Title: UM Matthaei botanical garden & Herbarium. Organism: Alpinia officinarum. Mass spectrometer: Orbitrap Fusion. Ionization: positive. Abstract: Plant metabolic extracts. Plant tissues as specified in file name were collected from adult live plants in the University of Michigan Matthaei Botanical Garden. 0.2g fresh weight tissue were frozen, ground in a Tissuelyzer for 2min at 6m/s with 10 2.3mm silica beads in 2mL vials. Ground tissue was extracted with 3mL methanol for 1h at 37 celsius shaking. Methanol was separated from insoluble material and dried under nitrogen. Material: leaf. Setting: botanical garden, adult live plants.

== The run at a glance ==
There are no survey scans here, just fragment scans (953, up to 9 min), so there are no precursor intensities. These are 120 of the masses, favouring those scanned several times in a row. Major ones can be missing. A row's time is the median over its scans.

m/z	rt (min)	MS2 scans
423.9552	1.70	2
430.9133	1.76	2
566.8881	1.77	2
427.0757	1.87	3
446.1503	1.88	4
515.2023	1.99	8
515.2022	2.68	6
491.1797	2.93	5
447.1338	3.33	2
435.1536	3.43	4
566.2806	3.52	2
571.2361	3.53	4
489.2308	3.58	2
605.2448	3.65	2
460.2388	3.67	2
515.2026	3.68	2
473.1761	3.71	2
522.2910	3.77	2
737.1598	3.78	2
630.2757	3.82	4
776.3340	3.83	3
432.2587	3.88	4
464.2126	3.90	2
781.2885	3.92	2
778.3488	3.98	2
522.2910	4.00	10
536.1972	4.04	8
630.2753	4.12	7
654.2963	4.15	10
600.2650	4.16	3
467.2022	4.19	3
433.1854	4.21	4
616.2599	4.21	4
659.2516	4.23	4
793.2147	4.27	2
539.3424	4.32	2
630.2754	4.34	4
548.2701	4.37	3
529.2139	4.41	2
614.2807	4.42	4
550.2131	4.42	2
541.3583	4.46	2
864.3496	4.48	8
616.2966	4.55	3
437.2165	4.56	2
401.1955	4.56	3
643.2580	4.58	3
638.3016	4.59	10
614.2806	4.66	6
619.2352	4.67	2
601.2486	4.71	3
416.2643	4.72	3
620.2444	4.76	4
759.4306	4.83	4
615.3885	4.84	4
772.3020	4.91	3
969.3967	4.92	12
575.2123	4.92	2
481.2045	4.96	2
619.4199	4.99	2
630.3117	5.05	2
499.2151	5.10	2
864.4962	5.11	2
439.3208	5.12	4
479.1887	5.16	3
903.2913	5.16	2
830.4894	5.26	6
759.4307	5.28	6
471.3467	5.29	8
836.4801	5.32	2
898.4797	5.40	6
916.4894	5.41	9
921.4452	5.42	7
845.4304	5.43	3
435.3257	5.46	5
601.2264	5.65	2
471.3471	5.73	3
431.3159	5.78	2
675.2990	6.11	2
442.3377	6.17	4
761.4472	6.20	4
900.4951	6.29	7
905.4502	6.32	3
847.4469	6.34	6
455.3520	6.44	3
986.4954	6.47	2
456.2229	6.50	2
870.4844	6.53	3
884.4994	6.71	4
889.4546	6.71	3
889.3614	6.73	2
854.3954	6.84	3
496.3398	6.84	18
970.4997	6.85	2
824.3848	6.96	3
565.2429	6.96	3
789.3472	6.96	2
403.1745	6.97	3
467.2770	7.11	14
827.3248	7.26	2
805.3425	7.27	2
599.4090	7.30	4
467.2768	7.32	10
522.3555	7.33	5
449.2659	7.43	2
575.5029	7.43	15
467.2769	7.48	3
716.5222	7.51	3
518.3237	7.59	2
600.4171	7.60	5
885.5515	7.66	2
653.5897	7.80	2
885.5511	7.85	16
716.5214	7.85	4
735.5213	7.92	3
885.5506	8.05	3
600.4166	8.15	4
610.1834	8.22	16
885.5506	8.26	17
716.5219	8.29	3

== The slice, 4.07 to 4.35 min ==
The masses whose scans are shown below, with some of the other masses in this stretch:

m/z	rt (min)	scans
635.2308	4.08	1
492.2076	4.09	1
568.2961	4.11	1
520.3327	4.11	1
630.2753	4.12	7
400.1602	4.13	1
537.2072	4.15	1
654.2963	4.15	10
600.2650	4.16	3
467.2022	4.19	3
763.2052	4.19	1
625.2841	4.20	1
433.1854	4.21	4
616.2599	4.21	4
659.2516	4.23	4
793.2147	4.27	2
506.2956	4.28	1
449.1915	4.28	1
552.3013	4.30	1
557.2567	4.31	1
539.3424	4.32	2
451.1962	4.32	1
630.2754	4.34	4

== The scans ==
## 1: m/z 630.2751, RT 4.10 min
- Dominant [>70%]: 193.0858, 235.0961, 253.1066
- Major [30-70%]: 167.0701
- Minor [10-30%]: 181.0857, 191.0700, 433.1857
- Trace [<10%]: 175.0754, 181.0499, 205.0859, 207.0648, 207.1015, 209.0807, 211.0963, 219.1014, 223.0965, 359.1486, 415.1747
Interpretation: C29H44NO14+; most likely C29H40O14 as [M+NH4]+. No structure assigned. Confidence 0.98.
Fragment ions:
433.1857 = C23H29O8+ (loss of C6H15NO6)
253.1066 = C13H17O5+
235.0961 = C13H15O4+
219.1014 = C13H15O3+
211.0963 = C11H15O4+
209.0807 = C11H13O4+
207.1015 = C12H15O3+
193.0858 = C11H13O3+
191.0700 = C11H11O3+
181.0857 = C10H13O3+
181.0499 = C9H9O4+
167.0701 = C9H11O3+

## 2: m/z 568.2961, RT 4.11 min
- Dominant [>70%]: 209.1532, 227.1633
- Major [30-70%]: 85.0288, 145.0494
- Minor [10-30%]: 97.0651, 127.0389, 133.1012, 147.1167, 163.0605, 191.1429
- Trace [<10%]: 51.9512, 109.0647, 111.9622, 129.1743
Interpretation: C25H46NO13+; most likely C25H42O13 as [M+NH4]+. No structure assigned. Confidence 0.97.
Fragment ions:
227.1633 = C13H23O3+
209.1532 = C13H21O2+
191.1429 = C13H19O+
163.0605 = C6H11O5+
147.1167 = C11H15+
145.0494 = C6H9O4+
133.1012 = C10H13+
127.0389 = C6H7O3+
109.0647 = C7H9O+
97.0651 = C6H9O+
85.0288 = C4H5O2+

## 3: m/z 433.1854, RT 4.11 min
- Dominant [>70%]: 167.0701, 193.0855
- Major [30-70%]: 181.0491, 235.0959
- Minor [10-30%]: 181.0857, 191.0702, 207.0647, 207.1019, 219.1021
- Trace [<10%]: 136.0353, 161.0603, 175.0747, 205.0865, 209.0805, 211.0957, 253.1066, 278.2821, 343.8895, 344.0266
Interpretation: The ion is C23H29O8+. Confidence 0.94.
Fragment ions:
253.1066 = C13H17O5+ (loss of C10H12O3)
235.0959 = C13H15O4+ (loss of C10H14O4)
219.1021 = C13H15O3+
211.0957 = C11H15O4+
209.0805 = C11H13O4+
207.1019 = C12H15O3+
207.0647 = C11H11O4+
205.0865 = C12H13O3+
193.0855 = C11H13O3+
191.0702 = C11H11O3+
181.0857 = C10H13O3+
181.0491 = C9H9O4+
175.0747 = C11H11O2+
167.0701 = C9H11O3+
161.0603 = C10H9O2+
Chance of each structure for C23H28O8 [M+H]+:
COc1cc(CCC2CC(=O)CC(c3cc(OC)c(O)c(OC)c3)O2)cc(OC)c1O (in silico) (11%)
none of these (89%)

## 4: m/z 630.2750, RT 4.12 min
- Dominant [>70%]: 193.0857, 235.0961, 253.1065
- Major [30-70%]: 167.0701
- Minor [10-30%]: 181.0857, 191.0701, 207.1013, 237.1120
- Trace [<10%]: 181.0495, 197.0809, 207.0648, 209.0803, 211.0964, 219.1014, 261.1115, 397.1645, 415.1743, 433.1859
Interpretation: C29H44NO14+; most likely C29H40O14 as [M+NH4]+. No structure assigned. Confidence 0.98.
Fragment ions:
433.1859 = C23H29O8+ (loss of C6H15NO6)
253.1065 = C13H17O5+
237.1120 = C13H17O4+
235.0961 = C13H15O4+
219.1014 = C13H15O3+
211.0964 = C11H15O4+
209.0803 = C11H13O4+
207.1013 = C12H15O3+
197.0809 = C10H13O4+
193.0857 = C11H13O3+
191.0701 = C11H11O3+
181.0857 = C10H13O3+
181.0495 = C9H9O4+
167.0701 = C9H11O3+

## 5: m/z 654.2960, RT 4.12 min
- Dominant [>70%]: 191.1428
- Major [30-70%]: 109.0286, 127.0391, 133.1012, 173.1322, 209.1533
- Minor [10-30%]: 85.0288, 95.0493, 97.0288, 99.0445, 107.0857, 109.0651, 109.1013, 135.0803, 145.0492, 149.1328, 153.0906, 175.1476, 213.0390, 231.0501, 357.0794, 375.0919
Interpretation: C28H48NO16+; most likely C28H44O16 as [M+NH4]+. No structure assigned. Confidence 0.97.
Fragment ions:
375.0919 = C15H19O11+
231.0501 = C9H11O7+
213.0390 = C9H9O6+
209.1533 = C13H21O2+
191.1428 = C13H19O+
175.1476 = C13H19+
173.1322 = C13H17+
153.0906 = C9H13O2+
149.1328 = C11H17+
145.0492 = C6H9O4+
135.0803 = C9H11O+
133.1012 = C10H13+
127.0391 = C6H7O3+
109.1013 = C8H13+
109.0651 = C7H9O+
109.0286 = C6H5O2+
107.0857 = C8H11+
99.0445 = C5H7O2+
97.0288 = C5H5O2+
95.0493 = C6H7O+
85.0288 = C4H5O2+

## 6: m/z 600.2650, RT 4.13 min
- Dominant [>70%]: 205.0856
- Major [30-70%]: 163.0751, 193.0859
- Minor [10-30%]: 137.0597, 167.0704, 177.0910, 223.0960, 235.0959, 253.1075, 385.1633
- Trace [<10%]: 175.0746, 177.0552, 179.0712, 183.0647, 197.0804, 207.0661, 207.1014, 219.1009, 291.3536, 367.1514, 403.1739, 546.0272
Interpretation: C28H42NO13+; most likely C28H38O13 as [M+NH4]+. No structure assigned. Confidence 0.91.
Fragment ions:
403.1739 = C22H27O7+ (loss of C6H15NO6)
253.1075 = C13H17O5+
235.0959 = C13H15O4+
223.0960 = C12H15O4+
219.1009 = C13H15O3+
207.1014 = C12H15O3+
205.0856 = C12H13O3+
197.0804 = C10H13O4+
193.0859 = C11H13O3+
179.0712 = C10H11O3+
177.0910 = C11H13O2+
167.0704 = C9H11O3+
163.0751 = C10H11O2+
137.0597 = C8H9O2+

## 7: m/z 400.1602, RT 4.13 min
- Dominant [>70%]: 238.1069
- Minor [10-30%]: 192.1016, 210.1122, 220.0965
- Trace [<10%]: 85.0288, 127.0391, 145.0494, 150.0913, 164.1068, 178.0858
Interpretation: The ion is C18H26NO9+. Confidence 0.96.
Fragment ions:
238.1069 = C12H16NO4+ (loss of C6H10O5)
220.0965 = C12H14NO3+ (loss of C6H12O6)
210.1122 = C11H16NO3+ (loss of C7H10O6)
192.1016 = C11H14NO2+
85.0288 = C4H5O2+

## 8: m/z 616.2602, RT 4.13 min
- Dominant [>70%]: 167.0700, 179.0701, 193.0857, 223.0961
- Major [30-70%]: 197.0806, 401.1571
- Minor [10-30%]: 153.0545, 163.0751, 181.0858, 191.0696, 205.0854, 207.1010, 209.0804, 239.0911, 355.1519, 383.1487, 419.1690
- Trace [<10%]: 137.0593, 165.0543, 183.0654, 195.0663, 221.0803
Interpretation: C28H42NO14+; most likely C28H38O14 as [M+NH4]+. No structure assigned. Confidence 0.98.
Fragment ions:
419.1690 = C22H27O8+ (loss of C6H15NO6)
239.0911 = C12H15O5+
223.0961 = C12H15O4+
221.0803 = C12H13O4+
209.0804 = C11H13O4+
207.1010 = C12H15O3+
205.0854 = C12H13O3+
197.0806 = C10H13O4+
195.0663 = C10H11O4+
193.0857 = C11H13O3+
191.0696 = C11H11O3+
183.0654 = C9H11O4+
181.0858 = C10H13O3+
179.0701 = C10H11O3+
167.0700 = C9H11O3+
165.0543 = C9H9O3+
163.0751 = C10H11O2+
153.0545 = C8H9O3+
137.0593 = C8H9O2+

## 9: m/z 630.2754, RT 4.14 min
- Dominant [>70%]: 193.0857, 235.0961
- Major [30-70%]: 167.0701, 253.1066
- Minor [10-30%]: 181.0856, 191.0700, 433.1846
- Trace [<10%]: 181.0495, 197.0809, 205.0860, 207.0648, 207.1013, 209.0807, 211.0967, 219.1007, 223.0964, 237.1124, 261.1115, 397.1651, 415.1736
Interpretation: C29H44NO14+; most likely C29H40O14 as [M+NH4]+. No structure assigned. Confidence 0.98.
Fragment ions:
433.1846 = C23H29O8+ (loss of C6H15NO6)
253.1066 = C13H17O5+
237.1124 = C13H17O4+
235.0961 = C13H15O4+
211.0967 = C11H15O4+
209.0807 = C11H13O4+
207.1013 = C12H15O3+
193.0857 = C11H13O3+
191.0700 = C11H11O3+
181.0856 = C10H13O3+
181.0495 = C9H9O4+
167.0701 = C9H11O3+

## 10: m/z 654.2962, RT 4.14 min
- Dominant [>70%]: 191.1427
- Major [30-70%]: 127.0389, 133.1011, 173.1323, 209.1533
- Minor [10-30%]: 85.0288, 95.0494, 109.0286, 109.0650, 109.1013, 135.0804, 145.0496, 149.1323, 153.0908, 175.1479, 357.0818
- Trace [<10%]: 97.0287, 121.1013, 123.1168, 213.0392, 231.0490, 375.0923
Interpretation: C28H48NO16+; most likely C28H44O16 as [M+NH4]+. No structure assigned. Confidence 0.97.
Fragment ions:
375.0923 = C15H19O11+
357.0818 = C15H17O10+
213.0392 = C9H9O6+
209.1533 = C13H21O2+
191.1427 = C13H19O+
175.1479 = C13H19+
173.1323 = C13H17+
153.0908 = C9H13O2+
149.1323 = C11H17+
145.0496 = C6H9O4+
135.0804 = C9H11O+
133.1011 = C10H13+
127.0389 = C6H7O3+
123.1168 = C9H15+
121.1013 = C9H13+
109.1013 = C8H13+
109.0650 = C7H9O+
109.0286 = C6H5O2+
97.0287 = C5H5O2+
95.0494 = C6H7O+
85.0288 = C4H5O2+

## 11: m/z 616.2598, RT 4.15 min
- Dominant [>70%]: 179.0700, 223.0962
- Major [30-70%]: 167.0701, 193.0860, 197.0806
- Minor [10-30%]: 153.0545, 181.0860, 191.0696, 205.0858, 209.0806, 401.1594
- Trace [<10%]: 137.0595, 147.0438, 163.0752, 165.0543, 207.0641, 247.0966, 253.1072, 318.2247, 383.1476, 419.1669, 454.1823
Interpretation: C28H42NO14+; most likely C28H38O14 as [M+NH4]+. No structure assigned. Confidence 0.99.
Fragment ions:
223.0962 = C12H15O4+
209.0806 = C11H13O4+
205.0858 = C12H13O3+
197.0806 = C10H13O4+
193.0860 = C11H13O3+
191.0696 = C11H11O3+
181.0860 = C10H13O3+
179.0700 = C10H11O3+
167.0701 = C9H11O3+
165.0543 = C9H9O3+
163.0752 = C10H11O2+
153.0545 = C8H9O3+
137.0595 = C8H9O2+

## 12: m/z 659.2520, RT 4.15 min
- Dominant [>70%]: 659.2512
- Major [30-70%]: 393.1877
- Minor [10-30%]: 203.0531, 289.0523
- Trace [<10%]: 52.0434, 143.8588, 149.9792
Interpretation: Appears at about the same time as scan 5, and together they fit one molecule, C28H44O16, as [M+NH4]+ there and [M+Na]+ here. The ion is then C28H44NaO16+.
Fragment ions:
659.2512 = C28H44NaO16+ (precursor)
393.1877 = C19H30NaO7+
289.0523 = C9H14NaO9+
203.0531 = C6H12NaO6+

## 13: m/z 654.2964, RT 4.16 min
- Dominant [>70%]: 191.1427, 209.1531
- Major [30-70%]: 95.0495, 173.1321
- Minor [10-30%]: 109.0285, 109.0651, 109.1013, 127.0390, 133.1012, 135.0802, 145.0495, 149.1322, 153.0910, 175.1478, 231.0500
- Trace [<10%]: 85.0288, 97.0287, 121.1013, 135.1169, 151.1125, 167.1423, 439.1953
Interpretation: C28H48NO16+; most likely C28H44O16 as [M+NH4]+. No structure assigned. Confidence 0.97.
Fragment ions:
231.0500 = C9H11O7+
209.1531 = C13H21O2+
191.1427 = C13H19O+
175.1478 = C13H19+
173.1321 = C13H17+
167.1423 = C11H19O+
153.0910 = C9H13O2+
151.1125 = C10H15O+
149.1322 = C11H17+
145.0495 = C6H9O4+
135.1169 = C10H15+
135.0802 = C9H11O+
133.1012 = C10H13+
127.0390 = C6H7O3+
121.1013 = C9H13+
109.1013 = C8H13+
109.0651 = C7H9O+
109.0285 = C6H5O2+
97.0287 = C5H5O2+
95.0495 = C6H7O+
85.0288 = C4H5O2+

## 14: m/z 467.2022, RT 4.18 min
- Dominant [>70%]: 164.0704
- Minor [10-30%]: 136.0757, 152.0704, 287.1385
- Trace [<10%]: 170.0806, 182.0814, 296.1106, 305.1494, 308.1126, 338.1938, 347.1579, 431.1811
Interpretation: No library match. Formula candidates: C22H31N2O9+, score 0.50. Mass differences fit C6H12O6 to 287.1385.

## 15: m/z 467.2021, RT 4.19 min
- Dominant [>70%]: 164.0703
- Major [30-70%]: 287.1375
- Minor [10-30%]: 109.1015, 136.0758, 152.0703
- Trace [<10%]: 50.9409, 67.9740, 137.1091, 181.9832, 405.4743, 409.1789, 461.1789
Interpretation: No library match. Formula: undetermined. Mass differences fit C6H12O6 to 287.1375. Low-mass fragments fit 109.1015 C8H13+.

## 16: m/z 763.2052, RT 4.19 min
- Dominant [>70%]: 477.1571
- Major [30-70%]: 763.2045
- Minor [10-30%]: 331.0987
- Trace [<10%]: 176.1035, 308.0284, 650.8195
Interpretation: [M+Na]+ of C33H40O19: Clitorin, CC1OC(OCC2OC(Oc3c(-c4ccc(O)cc4)oc4cc(O)cc(O)c4c3=O)C(OC3OC(C)C(O)C(O)C3O)C(O)C2O)C(O)C(O)C1O, or an isomer much like it. Confidence 0.97. Class: Flavonoids.
Fragment ions:
763.2045 = C33H40NaO19+ (precursor)
331.0987 = C21H15O4+
Chance of each structure for C33H40O19 [M+Na]+:
Clitorin, CC1OC(OCC2OC(Oc3c(-c4ccc(O)cc4)oc4cc(O)cc(O)c4c3=O)C(OC3OC(C)C(O)C(O)C3O)C(O)C2O)C(O)C(O)C1O (22%)
CC1OC(OCC2OC(Oc3c(-c4ccc(O)cc4)oc4cc(O)cc(O)c4c3=O)C(O)C(OC3OC(C)C(O)C(O)C3O)C2O)C(O)C(O)C1O (9%)
none of these (69%)

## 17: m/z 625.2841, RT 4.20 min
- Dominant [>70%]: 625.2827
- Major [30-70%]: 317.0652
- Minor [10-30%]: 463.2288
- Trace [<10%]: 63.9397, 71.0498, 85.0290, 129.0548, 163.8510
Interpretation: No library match. Formula candidates: C29H46NaO13+, score 0.35. Low-mass fragments fit 85.0290 C4H5O2+.

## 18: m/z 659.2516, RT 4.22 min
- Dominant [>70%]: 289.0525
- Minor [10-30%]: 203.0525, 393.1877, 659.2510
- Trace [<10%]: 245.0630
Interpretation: Comes out with scan 5, and together they fit one molecule, C28H44O16, as [M+NH4]+ there and [M+Na]+ here. So this ion is probably C28H44NaO16+.
Fragment ions:
659.2510 = C28H44NaO16+ (precursor)
393.1877 = C19H30NaO7+
289.0525 = C9H14NaO9+
245.0630 = C8H14NaO7+
203.0525 = C6H12NaO6+

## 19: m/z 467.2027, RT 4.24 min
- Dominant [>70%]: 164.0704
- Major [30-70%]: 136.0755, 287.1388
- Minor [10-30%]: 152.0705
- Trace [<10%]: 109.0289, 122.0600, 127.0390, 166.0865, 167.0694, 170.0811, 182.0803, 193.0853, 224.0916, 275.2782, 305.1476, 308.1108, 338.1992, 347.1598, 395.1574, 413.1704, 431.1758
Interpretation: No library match. Formula candidates: C22H31N2O9+, score 0.42. Mass differences fit C6H12O6 to 287.1388.

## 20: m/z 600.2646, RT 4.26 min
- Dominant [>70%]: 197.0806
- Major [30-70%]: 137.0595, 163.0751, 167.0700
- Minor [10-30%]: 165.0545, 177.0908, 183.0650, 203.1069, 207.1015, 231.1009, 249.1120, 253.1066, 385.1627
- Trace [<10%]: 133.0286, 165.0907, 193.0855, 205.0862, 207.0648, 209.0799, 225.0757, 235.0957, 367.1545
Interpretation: C28H42NO13+; most likely C28H38O13 as [M+NH4]+. No structure assigned. Confidence 0.96.
Fragment ions:
253.1066 = C13H17O5+
249.1120 = C14H17O4+
235.0957 = C13H15O4+
231.1009 = C14H15O3+
225.0757 = C11H13O5+
207.1015 = C12H15O3+
207.0648 = C11H11O4+
205.0862 = C12H13O3+
203.1069 = C13H15O2+
197.0806 = C10H13O4+
193.0855 = C11H13O3+
183.0650 = C9H11O4+
177.0908 = C11H13O2+
167.0700 = C9H11O3+
165.0907 = C10H13O2+
165.0545 = C9H9O3+
163.0751 = C10H11O2+
137.0595 = C8H9O2+
133.0286 = C8H5O2+

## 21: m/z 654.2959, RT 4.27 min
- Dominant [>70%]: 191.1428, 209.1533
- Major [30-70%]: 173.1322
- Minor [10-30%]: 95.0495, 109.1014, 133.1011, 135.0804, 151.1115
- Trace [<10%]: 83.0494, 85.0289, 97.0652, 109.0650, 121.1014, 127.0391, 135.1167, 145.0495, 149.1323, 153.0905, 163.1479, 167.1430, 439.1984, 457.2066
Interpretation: C28H48NO16+; most likely C28H44O16 as [M+NH4]+. No structure assigned. Confidence 0.96.
Fragment ions:
457.2066 = C22H33O10+ (loss of C6H15NO6)
209.1533 = C13H21O2+
191.1428 = C13H19O+
173.1322 = C13H17+
167.1430 = C11H19O+
163.1479 = C12H19+
153.0905 = C9H13O2+
151.1115 = C10H15O+
149.1323 = C11H17+
145.0495 = C6H9O4+
135.1167 = C10H15+
135.0804 = C9H11O+
133.1011 = C10H13+
127.0391 = C6H7O3+
121.1014 = C9H13+
109.1014 = C8H13+
109.0650 = C7H9O+
97.0652 = C6H9O+
95.0495 = C6H7O+
85.0289 = C4H5O2+
83.0494 = C5H7O+

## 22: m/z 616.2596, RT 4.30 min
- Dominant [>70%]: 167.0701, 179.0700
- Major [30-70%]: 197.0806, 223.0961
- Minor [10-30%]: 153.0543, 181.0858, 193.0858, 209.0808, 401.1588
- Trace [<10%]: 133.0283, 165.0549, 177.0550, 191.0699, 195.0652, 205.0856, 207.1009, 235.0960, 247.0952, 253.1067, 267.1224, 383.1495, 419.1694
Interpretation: C28H42NO14+; most likely C28H38O14 as [M+NH4]+. No structure assigned. Confidence 0.99.
Fragment ions:
419.1694 = C22H27O8+ (loss of C6H15NO6)
235.0960 = C13H15O4+
223.0961 = C12H15O4+
209.0808 = C11H13O4+
205.0856 = C12H13O3+
197.0806 = C10H13O4+
195.0652 = C10H11O4+
193.0858 = C11H13O3+
191.0699 = C11H11O3+
181.0858 = C10H13O3+
179.0700 = C10H11O3+
167.0701 = C9H11O3+
165.0549 = C9H9O3+
153.0543 = C8H9O3+

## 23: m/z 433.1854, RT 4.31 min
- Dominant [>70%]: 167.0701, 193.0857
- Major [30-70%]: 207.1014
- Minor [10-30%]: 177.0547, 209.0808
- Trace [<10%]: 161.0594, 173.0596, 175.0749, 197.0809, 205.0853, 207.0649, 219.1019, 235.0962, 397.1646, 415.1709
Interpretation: Best ion formula, uncertain: C23H29O8+. Confidence 0.78.
Fragment ions:
397.1646 = C23H25O6+ (loss of 2 H2O)
209.0808 = C11H13O4+
207.1014 = C12H15O3+
207.0649 = C11H11O4+
205.0853 = C12H13O3+
193.0857 = C11H13O3+
177.0547 = C10H9O3+
167.0701 = C9H11O3+
Chance of each structure:
1,7-bis(4-hydroxy-3,5-dimethoxyphenyl)heptane-3,5-dione, COc1cc(CCC(=O)CC(=O)CCc2cc(OC)c(O)c(OC)c2)cc(OC)c1O as [M+H]+ (47%)
COc1cc(CC(O)C(CO)Oc2c(OC)cc(C=CCO)cc2OC)cc(OC)c1O as [M+H-H2O]+ (5%)
none of these (48%)

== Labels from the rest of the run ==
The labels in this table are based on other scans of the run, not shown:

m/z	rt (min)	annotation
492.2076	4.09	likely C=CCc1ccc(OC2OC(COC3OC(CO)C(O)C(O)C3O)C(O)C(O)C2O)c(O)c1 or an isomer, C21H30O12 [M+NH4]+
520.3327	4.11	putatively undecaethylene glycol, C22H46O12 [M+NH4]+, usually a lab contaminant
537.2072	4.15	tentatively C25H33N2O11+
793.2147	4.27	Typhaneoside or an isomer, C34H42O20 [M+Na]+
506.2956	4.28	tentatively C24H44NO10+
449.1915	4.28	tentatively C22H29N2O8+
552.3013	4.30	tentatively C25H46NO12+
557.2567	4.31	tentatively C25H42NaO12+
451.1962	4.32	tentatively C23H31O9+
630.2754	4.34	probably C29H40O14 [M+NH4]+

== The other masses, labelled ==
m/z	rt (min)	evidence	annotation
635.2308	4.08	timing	probably [M+Na]+ of the molecule that gives 630.2753 (C29H40O14)
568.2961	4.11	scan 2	probably C25H42O13 [M+NH4]+
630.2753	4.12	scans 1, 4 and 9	probably C29H40O14 [M+NH4]+
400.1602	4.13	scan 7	C18H26NO9+
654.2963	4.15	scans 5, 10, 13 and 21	probably C28H44O16 [M+NH4]+
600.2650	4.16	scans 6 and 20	probably C28H38O13 [M+NH4]+
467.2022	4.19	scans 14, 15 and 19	unassigned
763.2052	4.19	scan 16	Clitorin or an isomer, C33H40O19 [M+Na]+
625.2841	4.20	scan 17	unassigned
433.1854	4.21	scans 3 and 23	C23H29O8+
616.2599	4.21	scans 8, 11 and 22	probably C28H38O14 [M+NH4]+
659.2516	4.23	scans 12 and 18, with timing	probably [M+Na]+ of the molecule that gives 654.2963 (C28H44O16)
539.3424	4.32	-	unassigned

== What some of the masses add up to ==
- At 4.12 min, 2 masses probably come from one molecule, C29H40O14: 630.2753 [M+NH4]+ and 635.2308 [M+Na]+.
- At 4.15 min, 2 masses probably come from one molecule, C28H44O16: 654.2963 [M+NH4]+ and 659.2516 [M+Na]+.